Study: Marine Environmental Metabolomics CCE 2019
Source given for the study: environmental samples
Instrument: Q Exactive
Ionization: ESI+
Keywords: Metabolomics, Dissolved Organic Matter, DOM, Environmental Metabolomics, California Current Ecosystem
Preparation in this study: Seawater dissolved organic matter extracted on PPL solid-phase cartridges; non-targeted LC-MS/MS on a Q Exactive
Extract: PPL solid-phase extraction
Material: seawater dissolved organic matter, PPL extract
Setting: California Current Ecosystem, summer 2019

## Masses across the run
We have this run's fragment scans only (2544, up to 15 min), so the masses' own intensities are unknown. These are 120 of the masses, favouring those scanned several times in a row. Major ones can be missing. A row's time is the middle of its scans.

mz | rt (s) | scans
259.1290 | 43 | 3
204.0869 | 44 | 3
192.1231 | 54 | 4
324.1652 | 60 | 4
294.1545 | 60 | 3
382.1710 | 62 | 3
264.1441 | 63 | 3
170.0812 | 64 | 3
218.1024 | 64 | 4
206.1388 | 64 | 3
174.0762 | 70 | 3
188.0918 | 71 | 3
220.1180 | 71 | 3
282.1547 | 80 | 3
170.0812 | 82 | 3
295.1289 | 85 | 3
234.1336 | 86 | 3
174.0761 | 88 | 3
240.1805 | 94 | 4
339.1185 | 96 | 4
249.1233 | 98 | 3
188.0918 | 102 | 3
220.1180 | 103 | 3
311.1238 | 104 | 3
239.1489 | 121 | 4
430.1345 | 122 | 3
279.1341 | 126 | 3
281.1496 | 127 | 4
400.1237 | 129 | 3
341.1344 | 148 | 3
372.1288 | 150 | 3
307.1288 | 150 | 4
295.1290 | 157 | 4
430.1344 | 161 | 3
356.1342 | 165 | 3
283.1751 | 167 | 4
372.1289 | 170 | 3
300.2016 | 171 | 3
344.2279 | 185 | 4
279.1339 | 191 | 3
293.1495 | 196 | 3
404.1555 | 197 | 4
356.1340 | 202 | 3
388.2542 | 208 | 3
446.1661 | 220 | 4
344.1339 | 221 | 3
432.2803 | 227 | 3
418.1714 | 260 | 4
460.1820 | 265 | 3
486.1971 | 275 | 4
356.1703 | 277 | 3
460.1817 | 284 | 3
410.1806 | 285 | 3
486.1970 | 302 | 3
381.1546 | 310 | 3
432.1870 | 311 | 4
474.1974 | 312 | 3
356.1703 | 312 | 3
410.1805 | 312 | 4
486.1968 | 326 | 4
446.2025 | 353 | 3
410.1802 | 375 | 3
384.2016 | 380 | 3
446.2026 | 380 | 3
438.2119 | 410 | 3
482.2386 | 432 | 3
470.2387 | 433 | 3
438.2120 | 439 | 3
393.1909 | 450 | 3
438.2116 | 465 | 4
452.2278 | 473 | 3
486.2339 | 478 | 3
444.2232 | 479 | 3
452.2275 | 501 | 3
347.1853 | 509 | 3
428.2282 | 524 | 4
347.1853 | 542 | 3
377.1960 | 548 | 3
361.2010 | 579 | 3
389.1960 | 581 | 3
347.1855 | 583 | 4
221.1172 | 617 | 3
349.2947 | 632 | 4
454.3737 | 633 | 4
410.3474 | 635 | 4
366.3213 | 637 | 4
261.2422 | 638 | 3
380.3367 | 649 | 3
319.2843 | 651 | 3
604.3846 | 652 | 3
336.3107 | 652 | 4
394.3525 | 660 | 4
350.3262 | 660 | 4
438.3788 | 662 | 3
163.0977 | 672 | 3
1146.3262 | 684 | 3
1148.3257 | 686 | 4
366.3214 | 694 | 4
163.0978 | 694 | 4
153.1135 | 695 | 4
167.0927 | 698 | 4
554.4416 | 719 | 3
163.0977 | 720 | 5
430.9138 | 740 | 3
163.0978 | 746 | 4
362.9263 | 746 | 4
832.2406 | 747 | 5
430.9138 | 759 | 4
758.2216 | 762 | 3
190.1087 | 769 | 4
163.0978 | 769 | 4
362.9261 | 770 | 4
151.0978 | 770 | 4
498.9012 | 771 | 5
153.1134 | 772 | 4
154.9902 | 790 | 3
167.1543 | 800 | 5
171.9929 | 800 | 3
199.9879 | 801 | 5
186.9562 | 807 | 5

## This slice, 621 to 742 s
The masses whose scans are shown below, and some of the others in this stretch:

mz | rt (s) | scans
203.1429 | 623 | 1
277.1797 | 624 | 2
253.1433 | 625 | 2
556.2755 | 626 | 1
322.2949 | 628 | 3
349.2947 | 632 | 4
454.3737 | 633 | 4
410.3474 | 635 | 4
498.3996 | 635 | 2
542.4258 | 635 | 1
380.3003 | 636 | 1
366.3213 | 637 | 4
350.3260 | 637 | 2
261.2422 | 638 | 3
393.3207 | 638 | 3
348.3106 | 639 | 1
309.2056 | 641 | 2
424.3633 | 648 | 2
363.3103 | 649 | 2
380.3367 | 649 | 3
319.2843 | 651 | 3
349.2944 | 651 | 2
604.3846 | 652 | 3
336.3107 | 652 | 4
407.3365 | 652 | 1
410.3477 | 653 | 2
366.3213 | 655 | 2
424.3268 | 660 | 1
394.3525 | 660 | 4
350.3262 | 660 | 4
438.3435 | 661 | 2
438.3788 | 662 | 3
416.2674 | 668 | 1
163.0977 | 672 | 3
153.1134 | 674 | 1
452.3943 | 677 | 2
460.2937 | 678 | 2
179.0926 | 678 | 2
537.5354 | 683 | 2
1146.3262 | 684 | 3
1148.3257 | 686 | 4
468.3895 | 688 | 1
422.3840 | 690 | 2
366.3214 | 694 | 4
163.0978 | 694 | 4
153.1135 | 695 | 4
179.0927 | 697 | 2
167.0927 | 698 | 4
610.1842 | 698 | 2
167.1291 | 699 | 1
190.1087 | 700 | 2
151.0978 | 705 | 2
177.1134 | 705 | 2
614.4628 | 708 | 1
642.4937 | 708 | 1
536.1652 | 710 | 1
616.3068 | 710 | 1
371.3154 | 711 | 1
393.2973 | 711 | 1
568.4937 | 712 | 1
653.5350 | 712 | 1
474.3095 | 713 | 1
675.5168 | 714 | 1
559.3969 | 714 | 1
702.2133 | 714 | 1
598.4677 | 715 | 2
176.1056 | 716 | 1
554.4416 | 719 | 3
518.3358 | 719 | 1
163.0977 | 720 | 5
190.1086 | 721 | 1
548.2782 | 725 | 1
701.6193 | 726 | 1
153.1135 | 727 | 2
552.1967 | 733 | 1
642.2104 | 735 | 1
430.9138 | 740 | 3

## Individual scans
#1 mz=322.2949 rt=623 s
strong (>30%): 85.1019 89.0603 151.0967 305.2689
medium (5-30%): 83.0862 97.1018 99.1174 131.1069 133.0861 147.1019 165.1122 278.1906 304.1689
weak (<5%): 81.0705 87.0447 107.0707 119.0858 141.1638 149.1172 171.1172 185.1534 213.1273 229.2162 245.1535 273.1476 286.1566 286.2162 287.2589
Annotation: Likely formula C17H36O4 ([M+NH4]+, ion C17H40NO4+). Confidence 0.94. Class: Organooxygen compounds.
Assigned peaks:
  83.0862 = C6H11+
  85.1019 = C6H13+
  87.0447 = C4H7O2+
  97.1018 = C7H13+
  99.1174 = C7H15+
  107.0707 = C4H11O3+
  131.1069 = C7H15O2+
  147.1019 = C7H15O3+
  151.0967 = C6H15O4+
  165.1122 = C7H17O4+
  229.2162 = C14H29O2+
  287.2589 = C17H35O3+ (loss of H2O + NH3)
Candidates for C17H36O4 [M+NH4]+, with the chance of each:
  CCCCCCCCCCOCCOCCOCC(C)O (in silico) 0.16
  not listed 0.84

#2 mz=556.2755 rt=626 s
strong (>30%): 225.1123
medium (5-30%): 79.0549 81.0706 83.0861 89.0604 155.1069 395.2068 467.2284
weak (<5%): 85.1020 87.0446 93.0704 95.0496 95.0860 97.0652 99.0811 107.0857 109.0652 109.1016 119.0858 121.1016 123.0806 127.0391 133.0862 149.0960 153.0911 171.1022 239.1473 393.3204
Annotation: Likely formula C27H38O11 ([M+NH4]+, ion C27H42NO11+). Confidence 0.82. Class: Carboxylic acids and derivatives.
Assigned peaks:
  79.0549 = C6H7+
  81.0706 = C6H9+
  83.0861 = C6H11+
  89.0604 = C4H9O2+
  99.0811 = C6H11O+
  155.1069 = C9H15O2+
  225.1123 = C12H17O4+
  395.2068 = C21H31O7+
  467.2284 = C24H35O9+ (loss of C3H7NO2)
Candidates for C27H38O11 [M+NH4]+, with the chance of each:
  C=CC(=O)OCC(CC)(COCCC(=O)OCC(CC)(COC(=O)C=C)COC(=O)C=C)COC(=O)C=C 0.46
  C=CC(=O)OCCC(=O)OCC(CC)(COCC(CC)(COC(=O)C=C)COC(=O)C=C)COC(=O)C=C (in silico) 0.04
  not listed 0.50

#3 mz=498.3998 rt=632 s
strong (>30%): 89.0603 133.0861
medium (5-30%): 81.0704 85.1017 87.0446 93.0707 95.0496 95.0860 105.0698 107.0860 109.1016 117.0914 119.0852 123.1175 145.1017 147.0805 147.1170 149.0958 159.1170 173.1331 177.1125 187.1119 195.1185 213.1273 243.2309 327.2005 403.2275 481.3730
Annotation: Likely formula C25H52O8 ([M+NH4]+, ion C25H56NO8+). Confidence 0.94. Class: Organooxygen compounds.
Assigned peaks:
  81.0704 = C6H9+
  85.1017 = C6H13+
  87.0446 = C4H7O2+
  89.0603 = C4H9O2+
  93.0707 = C7H9+
  95.0496 = C6H7O+
  95.0860 = C7H11+
  105.0698 = C8H9+
  107.0860 = C8H11+
  109.1016 = C8H13+
  117.0914 = C6H13O2+
  119.0852 = C9H11+
  123.1175 = C9H15+
  133.0861 = C6H13O3+
  145.1017 = C11H13+
  147.0805 = C10H11O+
  147.1170 = C11H15+
  149.0958 = C10H13O+
  159.1170 = C12H15+
  173.1331 = C13H17+
  177.1125 = C8H17O4+
  187.1119 = C13H15O+
  195.1185 = C15H15+
  213.1273 = C15H17O+
Candidates for C25H52O8 [M+NH4]+, with the chance of each:
  CCCCCCCCCCCOCCOCCOCCOCCOCCOCCOCCO 0.37
  not listed 0.63

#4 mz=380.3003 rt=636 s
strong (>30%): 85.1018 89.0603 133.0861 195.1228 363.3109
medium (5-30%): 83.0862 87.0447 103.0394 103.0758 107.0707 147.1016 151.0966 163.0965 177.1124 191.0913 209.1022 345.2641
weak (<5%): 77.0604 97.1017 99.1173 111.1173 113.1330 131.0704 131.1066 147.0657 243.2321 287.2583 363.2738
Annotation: Likely formula C19H38O6 ([M+NH4]+, ion C19H42NO6+). Confidence 0.97. Class: Carboxylic acids and derivatives.
Assigned peaks:
  83.0862 = C6H11+
  85.1018 = C6H13+
  87.0447 = C4H7O2+
  89.0603 = C4H9O2+
  97.1017 = C7H13+
  99.1173 = C7H15+
  103.0394 = C4H7O3+
  103.0758 = C5H11O2+
  107.0707 = C4H11O3+
  133.0861 = C6H13O3+
  147.1016 = C7H15O3+
  151.0966 = C6H15O4+
  163.0965 = C7H15O4+
  177.1124 = C8H17O4+
  191.0913 = C8H15O5+
  195.1228 = C8H19O5+
  209.1022 = C8H17O6+
  345.2641 = C19H37O5+ (loss of H2O + NH3)
Candidates for C19H38O6 [M+NH4]+, with the chance of each:
  2-[2-[2-(2-undecoxyethoxy)ethoxy]ethoxy]acetic acid, CCCCCCCCCCCOCCOCCOCCOCC(=O)O 0.11
  not listed 0.89

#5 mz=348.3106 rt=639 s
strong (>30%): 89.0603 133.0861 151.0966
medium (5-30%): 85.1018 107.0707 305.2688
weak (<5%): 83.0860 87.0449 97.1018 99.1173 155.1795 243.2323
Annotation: Tentative composition C19H42NO4+. Confidence 0.62.
Assigned peaks:
  85.1018 = C6H13+
  107.0707 = C4H11O3+
  151.0966 = C6H15O4+

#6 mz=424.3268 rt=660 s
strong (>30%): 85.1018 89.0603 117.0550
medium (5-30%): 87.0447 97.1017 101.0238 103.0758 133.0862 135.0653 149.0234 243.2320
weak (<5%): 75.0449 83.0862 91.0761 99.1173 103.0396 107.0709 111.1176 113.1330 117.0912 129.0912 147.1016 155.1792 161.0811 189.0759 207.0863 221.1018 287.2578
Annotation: Likely formula C21H42O7 ([M+NH4]+, ion C21H46NO7+). Confidence 0.98.
Assigned peaks:
  83.0862 = C6H11+
  85.1018 = C6H13+
  87.0447 = C4H7O2+
  89.0603 = C4H9O2+
  97.1017 = C7H13+
  101.0238 = C4H5O3+
  103.0396 = C4H7O3+
  103.0758 = C5H11O2+
  117.0550 = C5H9O3+
  133.0862 = C6H13O3+
  135.0653 = C5H11O4+
  243.2320 = C15H31O2+

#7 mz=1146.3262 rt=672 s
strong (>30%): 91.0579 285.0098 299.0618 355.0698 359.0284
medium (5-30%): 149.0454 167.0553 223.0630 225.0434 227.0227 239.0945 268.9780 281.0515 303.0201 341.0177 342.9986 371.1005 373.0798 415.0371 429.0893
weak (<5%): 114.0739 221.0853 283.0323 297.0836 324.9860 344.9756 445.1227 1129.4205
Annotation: Likely siloxane background ion. Confidence 0.95.

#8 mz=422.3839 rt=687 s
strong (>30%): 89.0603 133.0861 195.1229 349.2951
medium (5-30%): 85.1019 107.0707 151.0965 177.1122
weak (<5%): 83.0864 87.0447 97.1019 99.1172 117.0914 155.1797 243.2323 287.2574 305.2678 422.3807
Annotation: Likely formula C23H48O5 ([M+NH4]+, ion C23H52NO5+). Confidence 0.94. Class: Organooxygen compounds.
Assigned peaks:
  85.1019 = C6H13+
  107.0707 = C4H11O3+
  151.0965 = C6H15O4+
  195.1229 = C8H19O5+
  422.3807 = C23H52NO5+ (precursor)
Candidates for C23H48O5 [M+NH4]+, with the chance of each:
  2-[2-[2-(2-pentadecoxyethoxy)ethoxy]ethoxy]ethanol, CCCCCCCCCCCCCCCOCCOCCOCCOCCO 0.52
  not listed 0.48

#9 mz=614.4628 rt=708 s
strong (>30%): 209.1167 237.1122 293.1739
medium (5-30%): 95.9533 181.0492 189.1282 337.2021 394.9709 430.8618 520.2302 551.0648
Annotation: Likely formula C34H60O8 ([M+NH4]+, ion C34H64NO8+). This scan alone may not settle the call. Confidence 0.76.
Assigned peaks:
  189.1282 = C13H17O+
  237.1122 = C13H17O4+
  337.2021 = C19H29O5+

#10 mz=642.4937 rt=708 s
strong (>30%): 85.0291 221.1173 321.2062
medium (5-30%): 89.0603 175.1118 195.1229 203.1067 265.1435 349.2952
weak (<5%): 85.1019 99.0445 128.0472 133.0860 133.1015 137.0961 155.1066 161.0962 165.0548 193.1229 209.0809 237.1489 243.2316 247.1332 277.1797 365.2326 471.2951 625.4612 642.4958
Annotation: Likely formula C36H64O8 ([M+NH4]+, ion C36H68NO8+). Confidence 0.82.
Assigned peaks:
  85.0291 = C4H5O2+
  99.0445 = C5H7O2+
  175.1118 = C12H15O+
  195.1229 = C8H19O5+
  203.1067 = C13H15O2+
  221.1173 = C13H17O3+
  265.1435 = C15H21O4+
  349.2952 = C19H41O5+
  642.4958 = C36H68NO8+ (precursor)

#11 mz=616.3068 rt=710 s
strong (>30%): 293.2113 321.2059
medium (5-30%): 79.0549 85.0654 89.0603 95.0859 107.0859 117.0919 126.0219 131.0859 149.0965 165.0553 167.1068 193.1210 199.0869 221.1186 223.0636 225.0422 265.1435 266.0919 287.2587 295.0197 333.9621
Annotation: By mass alone: 149.0965 C10H13O+, 131.0859 C10H11+, 117.0919 C6H13O2+, 107.0859 C8H11+, 95.0859 C7H11+, 89.0603 C4H9O2+, 85.0654 C5H9O+, 79.0549 C6H7+.

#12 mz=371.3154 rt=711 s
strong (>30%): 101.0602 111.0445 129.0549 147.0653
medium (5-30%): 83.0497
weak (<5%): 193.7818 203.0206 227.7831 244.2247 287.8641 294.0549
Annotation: [M+H]+ of C22H42O4. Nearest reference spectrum Di(2-ethylhexyl) adipate, CCCCC(CC)COC(=O)CCCCC(=O)OCC(CC)CCCC; the fit is partial, so an isomer is as likely.
Assigned peaks:
  83.0497 = C5H7O+
  101.0602 = C5H9O2+
  111.0445 = C6H7O2+
  129.0549 = C6H9O3+
  147.0653 = C6H11O4+

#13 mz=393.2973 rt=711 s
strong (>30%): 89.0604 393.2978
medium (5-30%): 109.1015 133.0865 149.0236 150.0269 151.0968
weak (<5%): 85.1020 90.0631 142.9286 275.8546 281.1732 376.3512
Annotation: Comes out with scan 12, and together they fit one molecule, C22H42O4, as [M+H]+ there and [M+Na]+ here. The ion is then C22H42NaO4+.
Assigned peaks:
  85.1020 = C6H13+
  109.1015 = C8H13+
  151.0968 = C6H15O4+
  281.1732 = C14H26NaO4+
  393.2978 = C22H42NaO4+ (precursor)

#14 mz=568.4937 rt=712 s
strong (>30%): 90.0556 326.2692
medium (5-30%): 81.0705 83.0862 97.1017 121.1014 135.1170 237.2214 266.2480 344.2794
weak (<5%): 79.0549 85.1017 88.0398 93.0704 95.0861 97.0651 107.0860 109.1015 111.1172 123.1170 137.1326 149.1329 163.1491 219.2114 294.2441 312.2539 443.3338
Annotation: Likely formula C34H65NO5 ([M+H]+, ion C34H66NO5+). Confidence 1.00. Class: Carboxylic acids and derivatives.
Assigned peaks:
  81.0705 = C6H9+
  83.0862 = C6H11+
  90.0556 = C3H8NO2+
  95.0861 = C7H11+
  97.1017 = C7H13+
  121.1014 = C9H13+
  135.1170 = C10H15+
  237.2214 = C16H29O+
  266.2480 = C17H32NO+
Candidates for C34H65NO5 [M+H]+, with the chance of each:
  COC(=O)CNC(=O)CC(CCCCCCCCCCC(C)C)OC(=O)CCCCCCCCCCCC(C)C (in silico) 0.08
  CCCCCCCCCCCCCC(CC(=O)NCC(=O)OC)OC(=O)CCCCCCCCCCCC(C)C (in silico) 0.07
  not listed 0.85

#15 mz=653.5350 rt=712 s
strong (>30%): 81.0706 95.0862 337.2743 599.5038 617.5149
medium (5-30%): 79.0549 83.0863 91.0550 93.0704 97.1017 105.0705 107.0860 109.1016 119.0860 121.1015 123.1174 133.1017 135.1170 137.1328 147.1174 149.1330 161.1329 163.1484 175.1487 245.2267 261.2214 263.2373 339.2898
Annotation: Tentative composition C39H73O7+. Confidence 0.89.
Assigned peaks:
  79.0549 = C6H7+
  81.0706 = C6H9+
  83.0863 = C6H11+
  91.0550 = C7H7+
  93.0704 = C7H9+
  95.0862 = C7H11+
  97.1017 = C7H13+
  105.0705 = C8H9+
  107.0860 = C8H11+
  109.1016 = C8H13+
  119.0860 = C9H11+
  121.1015 = C9H13+
  123.1174 = C9H15+
  133.1017 = C10H13+
  135.1170 = C10H15+
  137.1328 = C10H17+
  147.1174 = C11H15+
  149.1330 = C11H17+
  161.1329 = C12H17+
  163.1484 = C12H19+
  175.1487 = C13H19+
  245.2267 = C18H29+
  261.2214 = C18H29O+
  263.2373 = C18H31O+
  337.2743 = C21H37O3+
  339.2898 = C21H39O3+
  617.5149 = C39H69O5+ (loss of 2 H2O)

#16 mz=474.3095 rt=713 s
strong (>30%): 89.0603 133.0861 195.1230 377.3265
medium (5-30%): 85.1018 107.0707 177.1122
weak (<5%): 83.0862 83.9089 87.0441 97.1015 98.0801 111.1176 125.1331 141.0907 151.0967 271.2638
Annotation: Tentatively CCCCCCCCCCCCCOCCOCCOCCOCCOS(=O)(=O)O or a related isomer (C21H44O8S, [M+NH4]+). Confidence 0.63. Class: Organic sulfuric acids and derivatives.
Assigned peaks:
  85.1018 = C6H13+
  89.0603 = C4H9O2+
  97.1015 = C7H13+
  107.0707 = C4H11O3+
  133.0861 = C6H13O3+
  151.0967 = C6H15O4+
  177.1122 = C8H17O4+
  195.1230 = C8H19O5+
  377.3265 = C21H45O5+ (loss of H3NO3S)

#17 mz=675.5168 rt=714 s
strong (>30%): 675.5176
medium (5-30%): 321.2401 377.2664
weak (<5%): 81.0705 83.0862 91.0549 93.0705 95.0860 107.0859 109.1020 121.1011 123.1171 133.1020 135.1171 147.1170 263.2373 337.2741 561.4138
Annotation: Composition C39H72NaO7+; not identified further.

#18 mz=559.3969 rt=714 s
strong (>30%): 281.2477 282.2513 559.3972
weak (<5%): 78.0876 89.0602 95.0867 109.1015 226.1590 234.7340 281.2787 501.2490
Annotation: Tentative composition C32H56NaO6+. Another ion of the same compound would help confirm this.

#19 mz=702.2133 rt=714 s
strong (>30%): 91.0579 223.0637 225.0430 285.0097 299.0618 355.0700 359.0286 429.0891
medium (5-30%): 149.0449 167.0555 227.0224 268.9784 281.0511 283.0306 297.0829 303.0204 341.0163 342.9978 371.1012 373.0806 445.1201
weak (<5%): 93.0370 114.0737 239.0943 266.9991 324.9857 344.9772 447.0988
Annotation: Likely siloxane background ion. Confidence 0.95.

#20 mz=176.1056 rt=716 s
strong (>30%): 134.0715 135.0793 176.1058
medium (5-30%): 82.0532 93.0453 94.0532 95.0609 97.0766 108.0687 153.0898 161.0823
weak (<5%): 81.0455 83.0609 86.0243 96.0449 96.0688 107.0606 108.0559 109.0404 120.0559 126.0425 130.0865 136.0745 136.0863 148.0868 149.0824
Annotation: By mass alone: 134.0715 C7H8N3+, 97.0766 C5H9N2+.

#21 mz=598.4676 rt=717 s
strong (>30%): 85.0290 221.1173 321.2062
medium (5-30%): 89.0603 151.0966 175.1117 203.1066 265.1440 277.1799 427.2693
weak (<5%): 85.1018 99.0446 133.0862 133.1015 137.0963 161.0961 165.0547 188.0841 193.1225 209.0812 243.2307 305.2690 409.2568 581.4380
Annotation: Likely formula C34H60O7 ([M+NH4]+, ion C34H64NO7+). Confidence 0.75.
Assigned peaks:
  85.0290 = C4H5O2+
  151.0966 = C6H15O4+
  161.0961 = C11H13O+
  175.1117 = C12H15O+
  203.1066 = C13H15O2+
  221.1173 = C13H17O3+
  265.1440 = C15H21O4+
  305.2690 = C17H37O4+

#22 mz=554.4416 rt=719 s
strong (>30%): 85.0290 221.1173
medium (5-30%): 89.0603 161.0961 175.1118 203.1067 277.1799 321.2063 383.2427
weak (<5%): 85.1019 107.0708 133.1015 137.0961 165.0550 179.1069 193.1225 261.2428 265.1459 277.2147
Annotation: Likely formula C32H56O6 ([M+NH4]+, ion C32H60NO6+). Confidence 0.75.
Assigned peaks:
  85.0290 = C4H5O2+
  107.0708 = C4H11O3+
  161.0961 = C11H13O+
  175.1118 = C12H15O+
  203.1067 = C13H15O2+
  221.1173 = C13H17O3+

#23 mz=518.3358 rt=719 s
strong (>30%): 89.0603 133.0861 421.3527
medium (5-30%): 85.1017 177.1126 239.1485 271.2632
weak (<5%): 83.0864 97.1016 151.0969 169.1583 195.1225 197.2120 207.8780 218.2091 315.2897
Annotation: [M+NH4]+ of C23H48O9S; probably CCCCCCCCCCCCCOCCOCCOCCOCCOCCOS(=O)(=O)O or a near isomer. Confidence 0.70. Class: Organic sulfuric acids and derivatives.
Assigned peaks:
  85.1017 = C6H13+
  89.0603 = C4H9O2+
  97.1016 = C7H13+
  133.0861 = C6H13O3+
  151.0969 = C6H15O4+
  177.1126 = C8H17O4+
  421.3527 = C23H49O6+ (loss of H3NO3S)

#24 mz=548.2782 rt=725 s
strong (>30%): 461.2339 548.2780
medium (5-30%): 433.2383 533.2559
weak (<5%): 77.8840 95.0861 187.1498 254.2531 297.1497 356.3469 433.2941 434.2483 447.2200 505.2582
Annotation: Tentative formulas, best first: C29H43NO7P+ 0.12.

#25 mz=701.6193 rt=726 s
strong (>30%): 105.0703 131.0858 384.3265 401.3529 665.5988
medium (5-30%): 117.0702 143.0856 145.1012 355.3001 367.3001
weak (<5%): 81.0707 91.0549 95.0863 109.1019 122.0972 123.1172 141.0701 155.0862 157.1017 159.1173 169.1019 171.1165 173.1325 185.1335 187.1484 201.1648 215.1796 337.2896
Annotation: Tentatively CCCCCCC(O)CCCCCCCCCCC(=O)NCc1cccc(CNC(=O)CCCCCCCCCCC(O)CCCCCC)c1 or a related isomer (C44H80N2O4, [M+H]+). Confidence 0.53.
Assigned peaks:
  95.0863 = C7H11+
  105.0703 = C8H9+
  117.0702 = C9H9+
  131.0858 = C10H11+
  143.0856 = C11H11+
  145.1012 = C11H13+
  173.1325 = C13H17+
  187.1484 = C14H19+
  355.3001 = C25H39O+
  367.3001 = C26H39O+
  384.3265 = C26H42NO+
  665.5988 = C44H77N2O2+ (loss of 2 H2O)

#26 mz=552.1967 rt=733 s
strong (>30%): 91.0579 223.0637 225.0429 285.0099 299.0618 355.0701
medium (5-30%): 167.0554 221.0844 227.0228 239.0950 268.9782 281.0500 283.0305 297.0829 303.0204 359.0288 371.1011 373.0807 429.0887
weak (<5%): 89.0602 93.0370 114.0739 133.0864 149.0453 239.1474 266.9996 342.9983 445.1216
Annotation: Likely siloxane background ion. Confidence 0.95.

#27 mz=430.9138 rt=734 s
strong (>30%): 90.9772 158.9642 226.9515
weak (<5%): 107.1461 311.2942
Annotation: Likely salt cluster ion. Confidence 0.84.

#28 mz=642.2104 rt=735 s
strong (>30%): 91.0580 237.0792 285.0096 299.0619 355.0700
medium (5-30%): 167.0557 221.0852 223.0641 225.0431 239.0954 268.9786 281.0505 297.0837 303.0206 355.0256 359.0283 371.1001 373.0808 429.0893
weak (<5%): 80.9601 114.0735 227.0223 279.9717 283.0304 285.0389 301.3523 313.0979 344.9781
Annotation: Likely siloxane background ion. Confidence 0.95.

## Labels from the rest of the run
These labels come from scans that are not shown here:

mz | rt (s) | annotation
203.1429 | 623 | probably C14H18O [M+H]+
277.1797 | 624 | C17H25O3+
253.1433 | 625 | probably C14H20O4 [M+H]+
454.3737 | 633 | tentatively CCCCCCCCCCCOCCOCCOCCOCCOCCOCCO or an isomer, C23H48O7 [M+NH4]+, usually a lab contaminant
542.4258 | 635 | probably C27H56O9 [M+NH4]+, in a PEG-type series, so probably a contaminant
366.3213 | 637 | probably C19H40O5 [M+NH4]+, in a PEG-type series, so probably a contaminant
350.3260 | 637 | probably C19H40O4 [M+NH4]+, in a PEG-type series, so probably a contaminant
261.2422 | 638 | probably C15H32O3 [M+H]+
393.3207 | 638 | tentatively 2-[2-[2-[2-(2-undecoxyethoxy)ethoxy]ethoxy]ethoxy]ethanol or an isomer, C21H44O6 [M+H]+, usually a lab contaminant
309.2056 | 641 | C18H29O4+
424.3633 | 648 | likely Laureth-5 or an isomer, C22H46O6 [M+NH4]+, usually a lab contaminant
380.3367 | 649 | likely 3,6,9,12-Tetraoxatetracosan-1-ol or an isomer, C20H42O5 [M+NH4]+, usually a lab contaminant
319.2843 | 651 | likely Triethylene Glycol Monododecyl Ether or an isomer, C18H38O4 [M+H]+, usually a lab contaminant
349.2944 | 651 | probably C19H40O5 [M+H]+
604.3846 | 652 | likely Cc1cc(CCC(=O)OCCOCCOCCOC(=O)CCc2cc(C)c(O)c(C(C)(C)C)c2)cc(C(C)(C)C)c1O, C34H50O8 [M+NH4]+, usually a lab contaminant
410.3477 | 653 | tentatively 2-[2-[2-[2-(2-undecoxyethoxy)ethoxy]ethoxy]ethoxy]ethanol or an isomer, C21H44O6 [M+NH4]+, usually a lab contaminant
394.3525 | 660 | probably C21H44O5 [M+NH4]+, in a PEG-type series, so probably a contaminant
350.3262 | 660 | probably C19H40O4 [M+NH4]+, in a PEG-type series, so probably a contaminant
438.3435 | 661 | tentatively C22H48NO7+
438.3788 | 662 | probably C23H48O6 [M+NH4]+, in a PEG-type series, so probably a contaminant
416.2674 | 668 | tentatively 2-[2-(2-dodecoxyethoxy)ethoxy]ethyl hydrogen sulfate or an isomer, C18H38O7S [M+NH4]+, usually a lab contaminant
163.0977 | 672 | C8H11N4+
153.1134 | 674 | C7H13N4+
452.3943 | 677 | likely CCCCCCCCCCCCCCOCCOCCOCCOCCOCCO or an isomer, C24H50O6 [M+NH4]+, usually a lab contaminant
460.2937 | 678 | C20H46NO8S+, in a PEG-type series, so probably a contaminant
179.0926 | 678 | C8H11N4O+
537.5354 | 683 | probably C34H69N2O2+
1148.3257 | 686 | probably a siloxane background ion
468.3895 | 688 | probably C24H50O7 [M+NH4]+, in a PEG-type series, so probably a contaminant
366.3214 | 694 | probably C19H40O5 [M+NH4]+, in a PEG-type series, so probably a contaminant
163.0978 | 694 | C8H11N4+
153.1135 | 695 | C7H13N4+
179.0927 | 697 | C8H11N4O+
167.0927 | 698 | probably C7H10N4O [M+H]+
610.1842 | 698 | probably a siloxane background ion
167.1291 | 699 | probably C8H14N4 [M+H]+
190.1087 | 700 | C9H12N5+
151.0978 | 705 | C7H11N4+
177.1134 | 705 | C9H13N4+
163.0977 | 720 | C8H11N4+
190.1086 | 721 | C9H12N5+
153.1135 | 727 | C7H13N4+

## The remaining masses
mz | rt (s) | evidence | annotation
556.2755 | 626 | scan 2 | probably C27H38O11 [M+NH4]+
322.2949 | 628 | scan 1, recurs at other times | probably C17H36O4 [M+NH4]+ (perhaps background, or a peak's tail)
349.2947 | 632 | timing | probably [M+H]+ of the molecule that gives 366.3213 (C19H40O5), in a PEG-type series, so probably a contaminant
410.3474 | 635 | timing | probably [M+NH4]+ of the molecule that gives 393.3207 (C21H44O6), usually a lab contaminant
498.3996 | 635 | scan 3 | probably C25H52O8 [M+NH4]+, in a PEG-type series, so probably a contaminant
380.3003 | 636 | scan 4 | probably C19H38O6 [M+NH4]+
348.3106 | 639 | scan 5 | tentatively C19H42NO4+
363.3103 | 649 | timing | probably [M+H]+ of the molecule that gives 380.3367 (likely 3,6,9,12-Tetraoxatetracosan-1-ol or an isomer), usually a lab contaminant
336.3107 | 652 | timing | probably [M+NH4]+ of the molecule that gives 319.2843 (likely Triethylene Glycol Monododecyl Ether or an isomer), usually a lab contaminant
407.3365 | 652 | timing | probably [M+H]+ of the molecule that gives 424.3633 (likely Laureth-5 or an isomer), usually a lab contaminant
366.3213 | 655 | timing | probably [M+NH4]+ of the molecule that gives 349.2944 (C19H40O5)
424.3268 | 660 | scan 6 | probably C21H42O7 [M+NH4]+
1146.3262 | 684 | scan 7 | probably a siloxane background ion
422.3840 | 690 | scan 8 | probably C23H48O5 [M+NH4]+
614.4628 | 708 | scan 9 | probably C34H60O8 [M+NH4]+
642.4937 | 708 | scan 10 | probably C36H64O8 [M+NH4]+
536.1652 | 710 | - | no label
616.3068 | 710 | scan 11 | no label
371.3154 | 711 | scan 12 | tentatively Di(2-ethylhexyl) adipate or an isomer, C22H42O4 [M+H]+, usually a lab contaminant
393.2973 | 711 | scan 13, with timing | probably [M+Na]+ of the molecule that gives 371.3154 (tentatively Di(2-ethylhexyl) adipate or an isomer), usually a lab contaminant
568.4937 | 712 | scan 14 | probably C34H65NO5 [M+H]+
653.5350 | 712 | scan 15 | tentatively C39H73O7+
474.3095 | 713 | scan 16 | tentatively CCCCCCCCCCCCCOCCOCCOCCOCCOS(=O)(=O)O or an isomer, C21H44O8S [M+NH4]+, usually a lab contaminant
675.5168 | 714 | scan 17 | probably C39H72NaO7+
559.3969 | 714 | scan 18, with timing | probably [M+Na]+ of the molecule that gives 554.4416 (C32H56O6)
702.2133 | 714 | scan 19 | probably a siloxane background ion
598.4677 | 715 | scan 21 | probably C34H60O7 [M+NH4]+
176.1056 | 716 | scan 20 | no label
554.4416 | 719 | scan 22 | probably C32H56O6 [M+NH4]+
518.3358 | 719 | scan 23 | likely CCCCCCCCCCCCCOCCOCCOCCOCCOCCOS(=O)(=O)O or an isomer, C23H48O9S [M+NH4]+, usually a lab contaminant
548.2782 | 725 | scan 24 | no label
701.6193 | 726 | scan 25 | tentatively CCCCCCC(O)CCCCCCCCCCC(=O)NCc1cccc(CNC(=O)CCCCCCCCCCC(O)CCCCCC)c1 or an isomer, C44H80N2O4 [M+H]+, usually a lab contaminant
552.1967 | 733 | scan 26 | probably a siloxane background ion
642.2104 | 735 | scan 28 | probably a siloxane background ion
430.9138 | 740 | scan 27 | probably a salt cluster ion

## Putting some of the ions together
- At 637 s, 2 masses probably come from one molecule, C19H40O5, in a PEG-type series, so probably a contaminant: 366.3213 [M+NH4]+ and 349.2947 [M+H]+.
- At 638 s, 2 masses probably come from one molecule, tentatively 2-[2-[2-[2-(2-undecoxyethoxy)ethoxy]ethoxy]ethoxy]ethanol or an isomer (C21H44O6), usually a lab contaminant: 393.3207 [M+H]+ and 410.3474 [M+NH4]+.
- At 648 s, 2 masses probably come from one molecule, likely Laureth-5 or an isomer (C22H46O6), usually a lab contaminant: 424.3633 [M+NH4]+ and 407.3365 [M+H]+.
- At 649 s, 2 masses probably come from one molecule, likely 3,6,9,12-Tetraoxatetracosan-1-ol or an isomer (C20H42O5), usually a lab contaminant: 380.3367 [M+NH4]+ and 363.3103 [M+H]+.
- At 651 s, 2 masses probably come from one molecule, likely Triethylene Glycol Monododecyl Ether or an isomer (C18H38O4), usually a lab contaminant: 319.2843 [M+H]+ and 336.3107 [M+NH4]+.
- At 651 s, 2 masses probably come from one molecule, C19H40O5: 349.2944 [M+H]+ and 366.3213 [M+NH4]+.
- At 711 s, 2 masses probably come from one molecule, tentatively Di(2-ethylhexyl) adipate or an isomer (C22H42O4), usually a lab contaminant: 371.3154 [M+H]+ and 393.2973 [M+Na]+.
- At 719 s, 2 masses probably come from one molecule, C32H56O6: 554.4416 [M+NH4]+ and 559.3969 [M+Na]+.